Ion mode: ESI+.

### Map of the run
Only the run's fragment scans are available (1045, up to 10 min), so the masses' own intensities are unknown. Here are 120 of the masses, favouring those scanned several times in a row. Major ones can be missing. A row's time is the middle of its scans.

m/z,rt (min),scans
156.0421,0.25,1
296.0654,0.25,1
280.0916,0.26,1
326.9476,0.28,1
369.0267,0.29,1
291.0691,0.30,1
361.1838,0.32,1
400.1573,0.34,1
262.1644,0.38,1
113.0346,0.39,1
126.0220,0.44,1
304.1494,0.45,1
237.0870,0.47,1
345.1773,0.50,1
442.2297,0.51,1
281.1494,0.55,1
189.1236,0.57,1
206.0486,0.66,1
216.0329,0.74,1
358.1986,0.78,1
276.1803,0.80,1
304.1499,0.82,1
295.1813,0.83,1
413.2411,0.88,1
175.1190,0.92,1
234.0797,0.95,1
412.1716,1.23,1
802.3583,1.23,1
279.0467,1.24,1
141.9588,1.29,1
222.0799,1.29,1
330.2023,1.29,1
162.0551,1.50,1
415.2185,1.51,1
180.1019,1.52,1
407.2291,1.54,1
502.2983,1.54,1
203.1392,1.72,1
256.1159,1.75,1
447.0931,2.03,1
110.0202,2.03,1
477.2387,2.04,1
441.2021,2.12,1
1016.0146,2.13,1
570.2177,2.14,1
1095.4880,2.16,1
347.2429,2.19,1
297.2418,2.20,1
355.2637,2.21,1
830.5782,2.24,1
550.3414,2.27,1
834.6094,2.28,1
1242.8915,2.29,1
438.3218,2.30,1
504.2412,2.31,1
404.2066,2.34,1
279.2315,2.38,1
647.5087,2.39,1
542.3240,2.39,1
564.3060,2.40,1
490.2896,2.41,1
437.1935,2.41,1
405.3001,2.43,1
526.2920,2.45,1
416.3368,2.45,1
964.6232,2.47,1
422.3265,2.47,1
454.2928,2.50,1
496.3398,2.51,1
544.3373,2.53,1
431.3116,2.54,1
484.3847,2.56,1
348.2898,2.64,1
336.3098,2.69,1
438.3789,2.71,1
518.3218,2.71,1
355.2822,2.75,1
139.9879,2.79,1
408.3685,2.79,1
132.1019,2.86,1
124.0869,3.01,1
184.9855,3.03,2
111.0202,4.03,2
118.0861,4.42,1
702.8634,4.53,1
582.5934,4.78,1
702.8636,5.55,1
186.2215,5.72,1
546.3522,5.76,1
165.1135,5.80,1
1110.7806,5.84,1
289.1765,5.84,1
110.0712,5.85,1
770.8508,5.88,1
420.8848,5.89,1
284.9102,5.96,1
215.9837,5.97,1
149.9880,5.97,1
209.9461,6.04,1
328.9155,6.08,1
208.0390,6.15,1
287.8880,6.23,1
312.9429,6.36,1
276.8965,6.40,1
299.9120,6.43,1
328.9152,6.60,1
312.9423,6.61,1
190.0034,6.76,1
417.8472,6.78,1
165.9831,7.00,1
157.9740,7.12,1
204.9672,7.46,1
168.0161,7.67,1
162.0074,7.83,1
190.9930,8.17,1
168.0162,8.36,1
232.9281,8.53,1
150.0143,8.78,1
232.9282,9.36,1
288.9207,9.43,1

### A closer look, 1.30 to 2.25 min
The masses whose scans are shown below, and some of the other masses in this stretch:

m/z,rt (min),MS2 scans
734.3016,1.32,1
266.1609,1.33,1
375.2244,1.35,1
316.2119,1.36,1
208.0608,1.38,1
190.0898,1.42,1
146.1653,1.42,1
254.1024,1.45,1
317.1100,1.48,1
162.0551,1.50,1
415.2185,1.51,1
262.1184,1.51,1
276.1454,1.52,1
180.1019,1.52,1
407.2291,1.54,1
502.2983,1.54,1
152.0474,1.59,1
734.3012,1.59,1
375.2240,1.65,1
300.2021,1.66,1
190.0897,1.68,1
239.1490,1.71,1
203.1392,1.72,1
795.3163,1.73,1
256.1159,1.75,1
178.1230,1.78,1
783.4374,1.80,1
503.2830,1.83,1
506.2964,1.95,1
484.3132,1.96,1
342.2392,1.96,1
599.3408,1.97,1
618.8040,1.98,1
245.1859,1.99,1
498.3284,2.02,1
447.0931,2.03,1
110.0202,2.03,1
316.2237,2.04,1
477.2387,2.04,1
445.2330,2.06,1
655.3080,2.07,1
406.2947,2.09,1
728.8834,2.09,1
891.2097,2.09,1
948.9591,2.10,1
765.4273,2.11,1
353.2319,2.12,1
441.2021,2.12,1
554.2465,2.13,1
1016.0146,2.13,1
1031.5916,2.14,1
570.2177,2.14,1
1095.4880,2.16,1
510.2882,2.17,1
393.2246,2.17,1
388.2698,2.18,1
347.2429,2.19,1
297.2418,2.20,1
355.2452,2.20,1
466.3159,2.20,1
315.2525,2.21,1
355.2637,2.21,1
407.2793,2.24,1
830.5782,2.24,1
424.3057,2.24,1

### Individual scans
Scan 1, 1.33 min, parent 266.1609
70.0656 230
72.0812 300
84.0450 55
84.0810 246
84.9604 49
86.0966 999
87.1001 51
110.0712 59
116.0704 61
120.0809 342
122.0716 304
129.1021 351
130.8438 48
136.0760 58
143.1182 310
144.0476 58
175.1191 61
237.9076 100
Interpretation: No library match. Formula candidates: C12H20N5O2+, score 0.69. Assuming C12H20N5O2+: assigned ions: 175.1191 C6H15N4O2+, 143.1182 C7H15N2O+, 136.0760 C8H10NO+, 129.1021 C6H13N2O+, 122.0716 C6H8N3+, 120.0809 C8H10N+, 116.0704 C5H10NO2+, 110.0712 C5H8N3+, 86.0966 C5H12N+, 84.0810 C5H10N+, 84.0450 C4H6NO+, 72.0812 C4H10N+, 70.0656 C4H8N+.

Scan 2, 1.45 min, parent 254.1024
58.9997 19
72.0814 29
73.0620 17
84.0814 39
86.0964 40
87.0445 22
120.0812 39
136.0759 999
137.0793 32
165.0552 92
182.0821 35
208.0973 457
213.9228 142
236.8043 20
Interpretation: Likely N-Lactoyl-tyrosine (N-Lac-Tyr), CC(O)C(=O)NC(Cc1ccc(O)cc1)C(=O)O (C12H15NO5, [M+H]+). Confidence 0.89. Likely class: Carboxylic acids and derivatives.
Peak formulas, by exact mass:
  136.0759: C8H10NO+ tyrosine immonium
  165.0552: C9H9O3+ loss of C3H7NO2
  208.0973: C11H14NO3+ loss of CH2O2
Candidates for C12H15NO5 [M+H]+, with the chance of each:
  N-Lactoyl-tyrosine (N-Lac-Tyr), CC(O)C(=O)NC(Cc1ccc(O)cc1)C(=O)O, p=0.89
  other, p=0.11

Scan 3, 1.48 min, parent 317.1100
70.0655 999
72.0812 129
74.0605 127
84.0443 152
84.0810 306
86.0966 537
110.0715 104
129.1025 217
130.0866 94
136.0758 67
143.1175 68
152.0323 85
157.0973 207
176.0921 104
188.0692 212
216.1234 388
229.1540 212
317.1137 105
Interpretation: Tentatively Glutamylphenylalanine, NC(CCC(=O)NC(Cc1ccccc1)C(=O)O)C(=O)O (C14H18N2O5, [M+Na]+). Confidence 0.63. Likely class: Carboxylic acids and derivatives.
Peak formulas, by exact mass:
  70.0655: C4H8N+
  72.0812: C4H10N+
  74.0605: C3H8NO+
  84.0443: C4H6NO+
  84.0810: C5H10N+
  86.0966: C5H12N+
  129.1025: C6H13N2O+ loss of C8H5NaO4
  130.0866: C6H12NO2+ loss of C8H6NNaO3
  136.0758: C8H10NO+ loss of C6H8NNaO4
  143.1175: C7H15N2O+ loss of C7H3NaO4
  152.0323: C5H7NNaO3+ loss of C9H11NO2
  157.0973: C7H13N2O2+ loss of C7H5NaO3
  176.0921: C7H14NO4+ loss of C7H4NNaO
  188.0692: C9H11NNaO2+ loss of C5H7NO3
  317.1137: C14H18N2NaO5+ precursor
Candidates for C14H18N2O5 [M+Na]+, with the chance of each:
  Glutamylphenylalanine, NC(CCC(=O)NC(Cc1ccccc1)C(=O)O)C(=O)O, p=0.63
  other, p=0.37

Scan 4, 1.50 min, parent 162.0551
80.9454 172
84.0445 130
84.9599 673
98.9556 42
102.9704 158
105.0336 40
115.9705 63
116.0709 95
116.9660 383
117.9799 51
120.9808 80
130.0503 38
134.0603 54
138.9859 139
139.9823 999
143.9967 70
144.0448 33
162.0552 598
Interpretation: Reads as magnesium adduct ion (MgC3H12N3OS+). Confidence 0.56.

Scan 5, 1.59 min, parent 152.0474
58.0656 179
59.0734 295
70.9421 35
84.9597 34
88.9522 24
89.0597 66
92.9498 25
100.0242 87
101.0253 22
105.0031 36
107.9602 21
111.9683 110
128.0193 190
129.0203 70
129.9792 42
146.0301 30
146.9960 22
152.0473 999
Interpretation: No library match. Formula: undetermined. Fragments with one fitting formula: 89.0597 C4H9O2+, 58.0656 C3H8N+. Commonly read as 89.0597 (polyethylene glycol unit), though other structures fit.

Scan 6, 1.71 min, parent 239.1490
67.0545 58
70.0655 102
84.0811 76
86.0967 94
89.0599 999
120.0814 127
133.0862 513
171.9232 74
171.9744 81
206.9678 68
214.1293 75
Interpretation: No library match. Formula: undetermined. Fragments with one fitting formula: 133.0862 C6H13O3+, 120.0814 C8H10N+, 89.0599 C4H9O2+, 86.0967 C5H12N+, 84.0811 C5H10N+, 70.0655 C4H8N+. Commonly read as 133.0862 (polyethylene glycol unit), 89.0599 (polyethylene glycol unit), though other structures fit.

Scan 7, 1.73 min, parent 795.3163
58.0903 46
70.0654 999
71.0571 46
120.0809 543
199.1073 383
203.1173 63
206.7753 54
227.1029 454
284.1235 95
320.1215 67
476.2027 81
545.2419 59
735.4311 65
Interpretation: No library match. Formula: undetermined. Fragments with one fitting formula: 120.0809 C8H10N+, 70.0654 C4H8N+. Commonly read as 120.0809 (phenylalanine immonium), 70.0654 (proline immonium), though other structures fit.

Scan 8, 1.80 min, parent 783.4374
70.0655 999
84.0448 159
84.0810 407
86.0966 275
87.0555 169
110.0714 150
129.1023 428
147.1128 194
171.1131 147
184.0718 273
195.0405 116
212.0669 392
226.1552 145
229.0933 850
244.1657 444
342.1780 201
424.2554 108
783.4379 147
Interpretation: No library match. Formula: undetermined. Fragments with one fitting formula: 171.1131 C8H15N2O2+, 147.1128 C6H15N2O2+, 129.1023 C6H13N2O+, 110.0714 C5H8N3+, 87.0555 C3H7N2O+, 86.0966 C5H12N+, 84.0810 C5H10N+, 84.0448 C4H6NO+, 70.0655 C4H8N+. Commonly read as 110.0714 (histidine immonium), 84.0810 (lysine or pipecolate immonium), 84.0448 (glutamate or glutamine fragment), though other structures fit.

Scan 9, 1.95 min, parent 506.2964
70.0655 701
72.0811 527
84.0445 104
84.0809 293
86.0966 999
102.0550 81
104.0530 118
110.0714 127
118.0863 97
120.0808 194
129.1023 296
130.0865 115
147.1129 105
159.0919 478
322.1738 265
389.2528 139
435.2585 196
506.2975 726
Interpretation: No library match. Formula: undetermined. Fragments with one fitting formula: 159.0919 C10H11N2+, 147.1129 C6H15N2O2+, 130.0865 C6H12NO2+, 129.1023 C6H13N2O+, 120.0808 C8H10N+, 118.0863 C5H12NO2+, 110.0714 C5H8N3+, 102.0550 C4H8NO2+, 86.0966 C5H12N+, 84.0809 C5H10N+, 84.0445 C4H6NO+, 72.0811 C4H10N+, 70.0655 C4H8N+. Commonly read as 159.0919 (tryptophan immonium), 120.0808 (phenylalanine immonium), 86.0966 (leucine or isoleucine immonium), though other structures fit.

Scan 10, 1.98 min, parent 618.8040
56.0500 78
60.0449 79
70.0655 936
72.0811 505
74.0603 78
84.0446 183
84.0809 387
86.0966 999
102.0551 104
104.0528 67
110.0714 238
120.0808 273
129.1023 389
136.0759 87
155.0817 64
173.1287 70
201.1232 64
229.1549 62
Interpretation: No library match. Formula: undetermined. Fragments with one fitting formula: 173.1287 C8H17N2O2+, 155.0817 C7H11N2O2+, 136.0759 C8H10NO+, 129.1023 C6H13N2O+, 120.0808 C8H10N+, 110.0714 C5H8N3+, 102.0551 C4H8NO2+, 86.0966 C5H12N+, 84.0809 C5H10N+, 84.0446 C4H6NO+, 74.0603 C3H8NO+, 72.0811 C4H10N+, 70.0655 C4H8N+, 60.0449 C2H6NO+, 56.0500 C3H6N+. Commonly read as 120.0808 (phenylalanine immonium), 110.0714 (histidine immonium), 86.0966 (leucine or isoleucine immonium), though other structures fit.

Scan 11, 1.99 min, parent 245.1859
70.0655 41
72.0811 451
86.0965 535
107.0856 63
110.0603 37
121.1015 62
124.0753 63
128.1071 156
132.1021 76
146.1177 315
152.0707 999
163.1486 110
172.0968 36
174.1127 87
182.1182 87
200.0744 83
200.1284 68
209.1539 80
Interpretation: Likely formula C12H24N2O3 ([M+H]+, ion C12H25N2O3+). Confidence 0.95.
Peak formulas, by exact mass:
  70.0655: C4H8N+ loss of C8H17NO3
  72.0811: C4H10N+ loss of C8H15NO3
  86.0965: C5H12N+ loss of C7H13NO3
  107.0856: C8H11+
  121.1015: C9H13+
  124.0753: C7H10NO+
  128.1071: C7H14NO+ loss of C5H11NO2
  132.1021: C6H14NO2+ loss of C6H11NO
  146.1177: C7H16NO2+ loss of C5H9NO
  174.1127: C8H16NO3+ loss of C4H9N
  182.1182: C10H16NO2+
  200.1284: C10H18NO3+ loss of C2H7N
Candidates for C12H24N2O3 [M+H]+, with the chance of each:
  COC(=O)C(CC(C)C)NC(=O)C(N)C(C)C, p=0.11
  other, p=0.89

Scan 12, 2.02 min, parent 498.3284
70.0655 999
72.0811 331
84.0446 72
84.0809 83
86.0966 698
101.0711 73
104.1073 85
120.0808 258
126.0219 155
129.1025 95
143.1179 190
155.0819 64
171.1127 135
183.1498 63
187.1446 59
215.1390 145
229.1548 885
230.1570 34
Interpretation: [M+H]+ of C24H43N5O6; a weak lead is CCC(C)C(N)C(=O)NC(C(=O)N1CCCC1C(=O)NC(C(=O)NC(C)C(=O)O)C(C)C)C(C)C or something close to it. Confidence 0.51.
Peak formulas, by exact mass:
  70.0655: C4H8N+
  72.0811: C4H10N+
  84.0446: C4H6NO+
  84.0809: C5H10N+
  86.0966: C5H12N+
  101.0711: C4H9N2O+
  104.1073: C5H14NO+
  120.0808: C8H10N+
  129.1025: C6H13N2O+
  143.1179: C7H15N2O+
  155.0819: C7H11N2O2+
  171.1127: C8H15N2O2+
  183.1498: C10H19N2O+
  187.1446: C9H19N2O2+
  215.1390: C10H19N2O3+
  229.1548: C11H21N2O3+

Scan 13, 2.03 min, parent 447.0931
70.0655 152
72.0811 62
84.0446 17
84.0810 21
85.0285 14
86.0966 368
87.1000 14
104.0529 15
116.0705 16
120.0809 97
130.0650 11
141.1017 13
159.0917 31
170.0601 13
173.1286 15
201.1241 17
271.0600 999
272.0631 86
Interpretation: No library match. Formula: undetermined. Fragments with one fitting formula: 120.0809 C8H10N+, 86.0966 C5H12N+, 72.0811 C4H10N+, 70.0655 C4H8N+. Commonly read as 86.0966 (leucine or isoleucine immonium), 70.0655 (proline immonium), though other structures fit.

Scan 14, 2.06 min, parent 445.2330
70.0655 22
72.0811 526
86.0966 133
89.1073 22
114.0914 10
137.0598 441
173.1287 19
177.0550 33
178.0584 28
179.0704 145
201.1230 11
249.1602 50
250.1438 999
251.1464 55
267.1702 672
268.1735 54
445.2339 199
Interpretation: Tentatively JBIR-94, COc1cc(CCC(=O)NCCCCNC(=O)CCc2ccc(O)c(OC)c2)ccc1O (C24H32N2O6, [M+H]+). Confidence 0.70. Likely class: Phenols.
Peak formulas, by exact mass:
  72.0811: C4H10N+
  86.0966: C5H12N+
  137.0598: C8H9O2+
  179.0704: C10H11O3+
  249.1602: C14H21N2O2+ loss of C10H12O4
  250.1438: C14H20NO3+ loss of C10H13NO3
  267.1702: C14H23N2O3+ loss of C10H10O3
  445.2339: C24H33N2O6+ precursor
Candidates for C24H32N2O6 [M+H]+, with the chance of each:
  JBIR-94, COc1cc(CCC(=O)NCCCCNC(=O)CCc2ccc(O)c(OC)c2)ccc1O, p=0.70
  other, p=0.30

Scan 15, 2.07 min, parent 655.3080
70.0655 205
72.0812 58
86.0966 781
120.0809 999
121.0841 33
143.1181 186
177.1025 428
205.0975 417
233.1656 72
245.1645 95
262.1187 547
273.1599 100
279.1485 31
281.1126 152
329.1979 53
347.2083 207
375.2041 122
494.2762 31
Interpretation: [M+H]+ of C32H42N6O9; a weak lead is CC(C)CC(NC(=O)CNC(=O)C(Cc1ccccc1)NC(=O)CN)C(=O)NC(Cc1ccccc1)C(=O)NC(CC(=O)O)C(=O)O or something close to it. Confidence 0.52.
Peak formulas, by exact mass:
  70.0655: C4H8N+
  72.0812: C4H10N+
  86.0966: C5H12N+
  120.0809: C8H10N+
  143.1181: C7H15N2O+
  177.1025: C10H13N2O+
  205.0975: C11H13N2O2+
  233.1656: C14H21N2O+
  245.1645: C15H21N2O+
  262.1187: C13H16N3O3+
  273.1599: C16H21N2O2+
  281.1126: C13H17N2O5+
  329.1979: C18H25N4O2+
  347.2083: C18H27N4O3+
Candidates for C32H42N6O9 [M+H]+, with the chance of each:
  CC(C)CC(NC(=O)CNC(=O)C(Cc1ccccc1)NC(=O)CN)C(=O)NC(Cc1ccccc1)C(=O)NC(CC(=O)O)C(=O)O, p=0.35
  CCC(C)C(NC(=O)CNC(=O)C(Cc1ccccc1)NC(=O)CN)C(=O)NC(Cc1ccccc1)C(=O)NC(CC(=O)O)C(=O)O (in silico), p=0.03
  other, p=0.62

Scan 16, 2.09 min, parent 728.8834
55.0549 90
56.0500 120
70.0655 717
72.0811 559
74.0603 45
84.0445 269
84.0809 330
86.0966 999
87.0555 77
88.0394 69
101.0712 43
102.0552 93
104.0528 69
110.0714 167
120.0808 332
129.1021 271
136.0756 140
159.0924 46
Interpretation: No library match. Formula: undetermined. Fragments with one fitting formula: 136.0756 C8H10NO+, 129.1021 C6H13N2O+, 120.0808 C8H10N+, 110.0714 C5H8N3+, 102.0552 C4H8NO2+, 88.0394 C3H6NO2+, 87.0555 C3H7N2O+, 86.0966 C5H12N+, 84.0809 C5H10N+, 84.0445 C4H6NO+, 72.0811 C4H10N+, 70.0655 C4H8N+, 56.0500 C3H6N+, 55.0549 C4H7+. Commonly read as 120.0808 (phenylalanine immonium), 110.0714 (histidine immonium), 86.0966 (leucine or isoleucine immonium), though other structures fit.

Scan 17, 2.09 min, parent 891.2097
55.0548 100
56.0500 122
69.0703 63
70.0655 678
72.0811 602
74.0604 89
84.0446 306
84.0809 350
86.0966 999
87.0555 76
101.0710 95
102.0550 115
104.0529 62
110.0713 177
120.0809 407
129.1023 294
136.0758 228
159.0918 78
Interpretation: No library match. Formula: undetermined. Fragments with one fitting formula: 159.0918 C10H11N2+, 136.0758 C8H10NO+, 129.1023 C6H13N2O+, 120.0809 C8H10N+, 110.0713 C5H8N3+, 102.0550 C4H8NO2+, 101.0710 C4H9N2O+, 87.0555 C3H7N2O+, 86.0966 C5H12N+, 84.0809 C5H10N+, 84.0446 C4H6NO+, 74.0604 C3H8NO+, 72.0811 C4H10N+, 70.0655 C4H8N+, 69.0703 C5H9+, 56.0500 C3H6N+, 55.0548 C4H7+. Commonly read as 136.0758 (tyrosine immonium), 120.0809 (phenylalanine immonium), 110.0713 (histidine immonium), though other structures fit.

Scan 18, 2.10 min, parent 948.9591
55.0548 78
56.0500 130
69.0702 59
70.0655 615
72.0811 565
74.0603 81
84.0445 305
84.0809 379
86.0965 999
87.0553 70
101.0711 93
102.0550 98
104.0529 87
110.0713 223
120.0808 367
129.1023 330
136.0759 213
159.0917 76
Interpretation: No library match. Formula: undetermined. Fragments with one fitting formula: 159.0917 C10H11N2+, 136.0759 C8H10NO+, 129.1023 C6H13N2O+, 120.0808 C8H10N+, 110.0713 C5H8N3+, 102.0550 C4H8NO2+, 101.0711 C4H9N2O+, 87.0553 C3H7N2O+, 86.0965 C5H12N+, 84.0809 C5H10N+, 84.0445 C4H6NO+, 74.0603 C3H8NO+, 72.0811 C4H10N+, 70.0655 C4H8N+, 69.0702 C5H9+, 56.0500 C3H6N+, 55.0548 C4H7+. Commonly read as 136.0759 (tyrosine immonium), 120.0808 (phenylalanine immonium), 110.0713 (histidine immonium), though other structures fit.

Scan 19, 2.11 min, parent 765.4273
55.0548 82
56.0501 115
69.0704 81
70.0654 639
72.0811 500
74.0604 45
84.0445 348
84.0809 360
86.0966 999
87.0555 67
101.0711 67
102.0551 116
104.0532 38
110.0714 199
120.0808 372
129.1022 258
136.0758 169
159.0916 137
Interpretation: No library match. Formula: undetermined. Fragments with one fitting formula: 159.0916 C10H11N2+, 136.0758 C8H10NO+, 129.1022 C6H13N2O+, 120.0808 C8H10N+, 110.0714 C5H8N3+, 102.0551 C4H8NO2+, 101.0711 C4H9N2O+, 87.0555 C3H7N2O+, 86.0966 C5H12N+, 84.0809 C5H10N+, 84.0445 C4H6NO+, 72.0811 C4H10N+, 70.0654 C4H8N+, 69.0704 C5H9+, 56.0501 C3H6N+, 55.0548 C4H7+. Commonly read as 136.0758 (tyrosine immonium), 120.0808 (phenylalanine immonium), 110.0714 (histidine immonium), though other structures fit.

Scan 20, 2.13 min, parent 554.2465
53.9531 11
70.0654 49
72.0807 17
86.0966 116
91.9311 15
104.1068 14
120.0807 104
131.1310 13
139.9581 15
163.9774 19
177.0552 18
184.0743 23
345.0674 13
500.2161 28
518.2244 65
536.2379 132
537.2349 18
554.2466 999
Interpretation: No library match. Formula: undetermined. Precursor loses 2 H2O to 518.2244, 3 H2O to 500.2161. Fragments with one fitting formula: 120.0807 C8H10N+, 104.1068 C5H14NO+, 86.0966 C5H12N+, 72.0807 C4H10N+, 70.0654 C4H8N+. Commonly read as 120.0807 (phenylalanine immonium), 70.0654 (proline immonium), though other structures fit.

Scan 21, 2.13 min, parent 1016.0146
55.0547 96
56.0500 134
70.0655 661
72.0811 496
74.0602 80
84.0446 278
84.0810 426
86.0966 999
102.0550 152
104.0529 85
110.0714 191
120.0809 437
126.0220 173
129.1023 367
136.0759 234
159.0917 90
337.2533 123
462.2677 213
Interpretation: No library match. Formula: undetermined. Fragments with one fitting formula: 159.0917 C10H11N2+, 136.0759 C8H10NO+, 129.1023 C6H13N2O+, 120.0809 C8H10N+, 110.0714 C5H8N3+, 102.0550 C4H8NO2+, 86.0966 C5H12N+, 84.0810 C5H10N+, 84.0446 C4H6NO+, 74.0602 C3H8NO+, 72.0811 C4H10N+, 70.0655 C4H8N+, 56.0500 C3H6N+, 55.0547 C4H7+. Commonly read as 136.0759 (tyrosine immonium), 120.0809 (phenylalanine immonium), 110.0714 (histidine immonium), though other structures fit.

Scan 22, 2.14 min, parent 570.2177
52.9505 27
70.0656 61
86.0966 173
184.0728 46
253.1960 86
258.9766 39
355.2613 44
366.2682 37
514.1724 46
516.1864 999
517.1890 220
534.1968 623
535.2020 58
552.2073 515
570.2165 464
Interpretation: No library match. Formula: undetermined. Precursor loses H2O to 552.2073, 2 H2O to 534.1968, 3 H2O to 516.1864. Fragments with one fitting formula: 86.0966 C5H12N+, 70.0656 C4H8N+.

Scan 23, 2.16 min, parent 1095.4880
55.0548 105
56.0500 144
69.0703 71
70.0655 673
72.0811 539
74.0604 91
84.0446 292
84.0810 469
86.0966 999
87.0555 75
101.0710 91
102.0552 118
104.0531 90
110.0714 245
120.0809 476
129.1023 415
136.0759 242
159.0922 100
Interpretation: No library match. Formula: undetermined. Fragments with one fitting formula: 159.0922 C10H11N2+, 136.0759 C8H10NO+, 129.1023 C6H13N2O+, 120.0809 C8H10N+, 110.0714 C5H8N3+, 102.0552 C4H8NO2+, 101.0710 C4H9N2O+, 87.0555 C3H7N2O+, 86.0966 C5H12N+, 84.0810 C5H10N+, 84.0446 C4H6NO+, 74.0604 C3H8NO+, 72.0811 C4H10N+, 70.0655 C4H8N+, 69.0703 C5H9+, 56.0500 C3H6N+, 55.0548 C4H7+. Commonly read as 136.0759 (tyrosine immonium), 120.0809 (phenylalanine immonium), 110.0714 (histidine immonium), though other structures fit.

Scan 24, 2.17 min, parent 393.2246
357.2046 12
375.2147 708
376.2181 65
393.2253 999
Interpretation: Tentatively 6-keto-PGF1a, CCCCCC(O)C=CC1C(O)CC(O)C1CC(=O)CCCCC(=O)O (C20H34O6, [M+Na]+). Confidence 0.65. Likely class: Fatty Acyls.
Peak formulas, by exact mass:
  375.2147: C20H32NaO5+ loss of H2O
  393.2253: C20H34NaO6+ precursor
Candidates for C20H34O6 [M+Na]+, with the chance of each:
  6-keto-PGF1a, CCCCCC(O)C=CC1C(O)CC(O)C1CC(=O)CCCCC(=O)O, p=0.65
  TXB2, CCCCCC(O)C=CC1OC(O)CC(O)C1CC=CCCCC(=O)O, p=0.12
  19R-Hydroxy-PGE1, CC(O)CCCC(O)C=CC1C(O)CC(=O)C1CCCCCCC(=O)O, p=0.06
  other, p=0.17

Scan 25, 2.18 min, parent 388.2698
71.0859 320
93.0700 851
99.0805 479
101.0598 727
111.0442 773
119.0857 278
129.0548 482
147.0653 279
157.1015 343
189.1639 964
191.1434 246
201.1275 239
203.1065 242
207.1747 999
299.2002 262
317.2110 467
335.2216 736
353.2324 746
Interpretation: Comes out with scan 24, and together they fit one molecule, C20H34O6, as [M+Na]+ there and [M+NH4]+ here. From this scan alone: Tentatively 6,15-diketo-13,14-dihydroprostaglandinf1alpha, CCCCCC(=O)CCC1C(O)CC(O)C1CC(=O)CCCCC(=O)O (C20H34O6, [M+NH4]+). Confidence 0.63. Likely class: Fatty Acyls.
Peak formulas, by exact mass:
  71.0859: C5H11+
  93.0700: C7H9+
  99.0805: C6H11O+
  101.0598: C5H9O2+
  111.0442: C6H7O2+
  119.0857: C9H11+
  129.0548: C6H9O3+
  147.0653: C6H11O4+
  157.1015: C12H13+
  189.1639: C14H21+
  191.1434: C13H19O+
  201.1275: C14H17O+
  203.1065: C13H15O2+
  207.1747: C14H23O+ loss of C6H15NO5
  299.2002: C20H27O2+
  317.2110: C20H29O3+
  335.2216: C20H31O4+ loss of 2 H2O + NH3
  353.2324: C20H33O5+ loss of H2O + NH3
Candidates for C20H34O6 [M+NH4]+, with the chance of each:
  6,15-diketo-13,14-dihydroprostaglandinf1alpha, CCCCCC(=O)CCC1C(O)CC(O)C1CC(=O)CCCCC(=O)O, p=0.63
  other, p=0.37

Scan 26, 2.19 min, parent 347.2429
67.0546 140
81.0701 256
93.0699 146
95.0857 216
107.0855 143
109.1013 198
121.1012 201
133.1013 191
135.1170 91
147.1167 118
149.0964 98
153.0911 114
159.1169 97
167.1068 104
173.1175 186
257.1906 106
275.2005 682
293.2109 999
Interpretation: Likely formula C18H34O6 ([M+H]+, ion C18H35O6+). Confidence 1.00.
Peak formulas, by exact mass:
  67.0546: C5H7+
  81.0701: C6H9+
  93.0699: C7H9+
  95.0857: C7H11+
  107.0855: C8H11+
  109.1013: C8H13+
  121.1012: C9H13+
  133.1013: C10H13+
  135.1170: C10H15+
  147.1167: C11H15+
  149.0964: C10H13O+
  153.0911: C9H13O2+
  159.1169: C12H15+
  167.1068: C10H15O2+
  173.1175: C9H17O3+ loss of C9H18O3
  257.1906: C18H25O+
  275.2005: C18H27O2+
  293.2109: C18H29O3+ loss of 3 H2O

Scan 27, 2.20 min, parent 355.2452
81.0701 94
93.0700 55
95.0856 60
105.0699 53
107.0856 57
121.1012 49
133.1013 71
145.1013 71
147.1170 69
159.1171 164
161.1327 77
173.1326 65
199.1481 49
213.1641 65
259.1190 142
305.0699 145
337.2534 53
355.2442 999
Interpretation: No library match. Formula: undetermined. Fragments with one fitting formula: 173.1326 C13H17+, 161.1327 C12H17+, 159.1171 C12H15+, 147.1170 C11H15+, 145.1013 C11H13+, 133.1013 C10H13+, 121.1012 C9H13+, 107.0856 C8H11+, 105.0699 C8H9+, 95.0856 C7H11+, 93.0700 C7H9+, 81.0701 C6H9+.

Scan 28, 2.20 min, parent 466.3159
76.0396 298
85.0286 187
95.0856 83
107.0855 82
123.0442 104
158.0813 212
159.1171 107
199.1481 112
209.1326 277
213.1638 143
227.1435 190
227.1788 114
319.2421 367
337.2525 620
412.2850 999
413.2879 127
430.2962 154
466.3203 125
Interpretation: glycocholic acid, C26H43NO6, [M+H]+, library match (level 2). SMILES CC(CCC(=O)NCC(=O)O)C1CCC2C3C(O)CC4CC(O)CCC4(C)C3CC(O)C12C. Belongs to Lipids and lipid-like molecules / Steroids and steroid derivatives.
Peak formulas, by exact mass:
  76.0396: C2H6NO2+
  95.0856: C7H11+
  107.0855: C8H11+
  158.0813: C7H12NO3+
  159.1171: C12H15+
  199.1481: C15H19+
  209.1326: C16H17+
  213.1638: C16H21+
  227.1435: C16H19O+
  227.1788: C17H23+
  319.2421: C24H31+
  337.2525: C24H33O+
  412.2850: C26H38NO3+ loss of 3 H2O
  430.2962: C26H40NO4+ loss of 2 H2O
  466.3203: C26H44NO6+ precursor

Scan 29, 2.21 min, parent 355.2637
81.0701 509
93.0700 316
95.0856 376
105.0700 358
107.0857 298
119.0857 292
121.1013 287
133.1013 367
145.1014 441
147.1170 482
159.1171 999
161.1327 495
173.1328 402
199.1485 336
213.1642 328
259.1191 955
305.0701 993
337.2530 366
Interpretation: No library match. Formula: undetermined. Precursor loses H2O to 337.2530. Fragments with one fitting formula: 173.1328 C13H17+, 161.1327 C12H17+, 159.1171 C12H15+, 147.1170 C11H15+, 145.1014 C11H13+, 133.1013 C10H13+, 121.1013 C9H13+, 119.0857 C9H11+, 107.0857 C8H11+, 105.0700 C8H9+, 95.0856 C7H11+, 93.0700 C7H9+, 81.0701 C6H9+.

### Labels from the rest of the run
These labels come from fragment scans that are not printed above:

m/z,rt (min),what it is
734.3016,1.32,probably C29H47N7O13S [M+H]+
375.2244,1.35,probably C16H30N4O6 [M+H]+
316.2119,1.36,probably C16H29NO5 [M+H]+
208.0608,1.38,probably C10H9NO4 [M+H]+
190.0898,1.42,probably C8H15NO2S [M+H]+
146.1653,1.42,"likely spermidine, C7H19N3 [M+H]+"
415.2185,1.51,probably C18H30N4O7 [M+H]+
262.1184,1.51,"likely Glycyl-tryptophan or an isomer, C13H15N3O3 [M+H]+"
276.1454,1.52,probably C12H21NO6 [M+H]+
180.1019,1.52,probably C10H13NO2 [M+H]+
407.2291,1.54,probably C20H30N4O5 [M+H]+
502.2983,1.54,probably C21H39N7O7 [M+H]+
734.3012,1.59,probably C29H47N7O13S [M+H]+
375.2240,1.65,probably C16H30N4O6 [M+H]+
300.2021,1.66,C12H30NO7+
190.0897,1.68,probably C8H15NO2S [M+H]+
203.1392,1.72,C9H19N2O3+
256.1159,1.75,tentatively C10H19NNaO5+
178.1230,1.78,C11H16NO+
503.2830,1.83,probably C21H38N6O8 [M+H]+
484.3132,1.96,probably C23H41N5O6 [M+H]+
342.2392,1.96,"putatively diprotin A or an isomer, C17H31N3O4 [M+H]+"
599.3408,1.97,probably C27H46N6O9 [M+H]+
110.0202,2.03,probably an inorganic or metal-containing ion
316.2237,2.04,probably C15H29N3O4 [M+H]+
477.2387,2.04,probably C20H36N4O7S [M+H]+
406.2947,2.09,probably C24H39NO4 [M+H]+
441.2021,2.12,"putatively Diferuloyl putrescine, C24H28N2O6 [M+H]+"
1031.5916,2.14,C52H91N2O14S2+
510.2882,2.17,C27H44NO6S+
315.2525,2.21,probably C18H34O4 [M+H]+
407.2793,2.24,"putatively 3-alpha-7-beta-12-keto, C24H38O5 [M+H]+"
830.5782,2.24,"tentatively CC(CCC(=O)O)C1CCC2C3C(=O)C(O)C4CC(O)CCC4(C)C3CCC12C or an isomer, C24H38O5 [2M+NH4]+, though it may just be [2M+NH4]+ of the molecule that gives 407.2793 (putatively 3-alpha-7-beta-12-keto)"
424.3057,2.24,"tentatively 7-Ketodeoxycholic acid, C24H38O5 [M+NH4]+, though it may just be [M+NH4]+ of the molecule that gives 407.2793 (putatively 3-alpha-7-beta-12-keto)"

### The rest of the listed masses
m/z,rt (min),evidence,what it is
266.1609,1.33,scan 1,unknown
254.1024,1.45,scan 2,"likely N-Lactoyl-tyrosine (N-Lac-Tyr), C12H15NO5 [M+H]+"
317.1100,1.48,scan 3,"tentatively Glutamylphenylalanine, C14H18N2O5 [M+Na]+"
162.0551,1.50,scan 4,probably a magnesium adduct ion
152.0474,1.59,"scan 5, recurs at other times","unknown (perhaps background, or a peak's tail)"
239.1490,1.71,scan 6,unknown
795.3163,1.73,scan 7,unknown
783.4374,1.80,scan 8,unknown
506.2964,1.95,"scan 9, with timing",probably [M+Na]+ of the molecule that gives 484.3132 (C23H41N5O6)
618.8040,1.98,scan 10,unknown
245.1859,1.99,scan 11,probably C12H24N2O3 [M+H]+
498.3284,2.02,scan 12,"tentatively CCC(C)C(N)C(=O)NC(C(=O)N1CCCC1C(=O)NC(C(=O)NC(C)C(=O)O)C(C)C)C(C)C or an isomer, C24H43N5O6 [M+H]+"
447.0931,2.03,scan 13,unknown
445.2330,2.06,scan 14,"tentatively JBIR-94, C24H32N2O6 [M+H]+"
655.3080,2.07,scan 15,"tentatively CC(C)CC(NC(=O)CNC(=O)C(Cc1ccccc1)NC(=O)CN)C(=O)NC(Cc1ccccc1)C(=O)NC(CC(=O)O)C(=O)O or an isomer, C32H42N6O9 [M+H]+"
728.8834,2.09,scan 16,unknown
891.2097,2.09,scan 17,unknown
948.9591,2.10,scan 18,unknown
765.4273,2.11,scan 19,unknown
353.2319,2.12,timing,probably [M+H-H2O]+ of the molecule that gives 388.2698 (C20H34O6)
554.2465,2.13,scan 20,unknown
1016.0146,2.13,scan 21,unknown
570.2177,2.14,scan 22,unknown
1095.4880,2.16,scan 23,unknown
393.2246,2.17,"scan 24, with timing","tentatively 6-keto-PGF1a, C20H34O6 [M+Na]+, though it may just be [M+Na]+ of the molecule that gives 388.2698 (C20H34O6)"
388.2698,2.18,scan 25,"tentatively 6,15-diketo-13,14-dihydroprostaglandinf1alpha, C20H34O6 [M+NH4]+"
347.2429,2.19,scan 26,probably C18H34O6 [M+H]+
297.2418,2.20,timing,probably [M+H-H2O]+ of the molecule that gives 315.2525 (C18H34O4)
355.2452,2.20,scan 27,unknown
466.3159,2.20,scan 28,"putatively glycocholic acid, C26H43NO6 [M+H]+"
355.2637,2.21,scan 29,unknown

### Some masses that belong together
- At 1.96 min, 2 masses probably come from one molecule, C23H41N5O6: 484.3132 [M+H]+ and 506.2964 [M+Na]+.
- At 2.18 min, 2 masses probably come from one molecule, tentatively 6,15-diketo-13,14-dihydroprostaglandinf1alpha (C20H34O6): 388.2698 [M+NH4]+ and 353.2319 [M+H-H2O]+.
- At 2.21 min, 2 masses probably come from one molecule, C18H34O4: 315.2525 [M+H]+ and 297.2418 [M+H-H2O]+.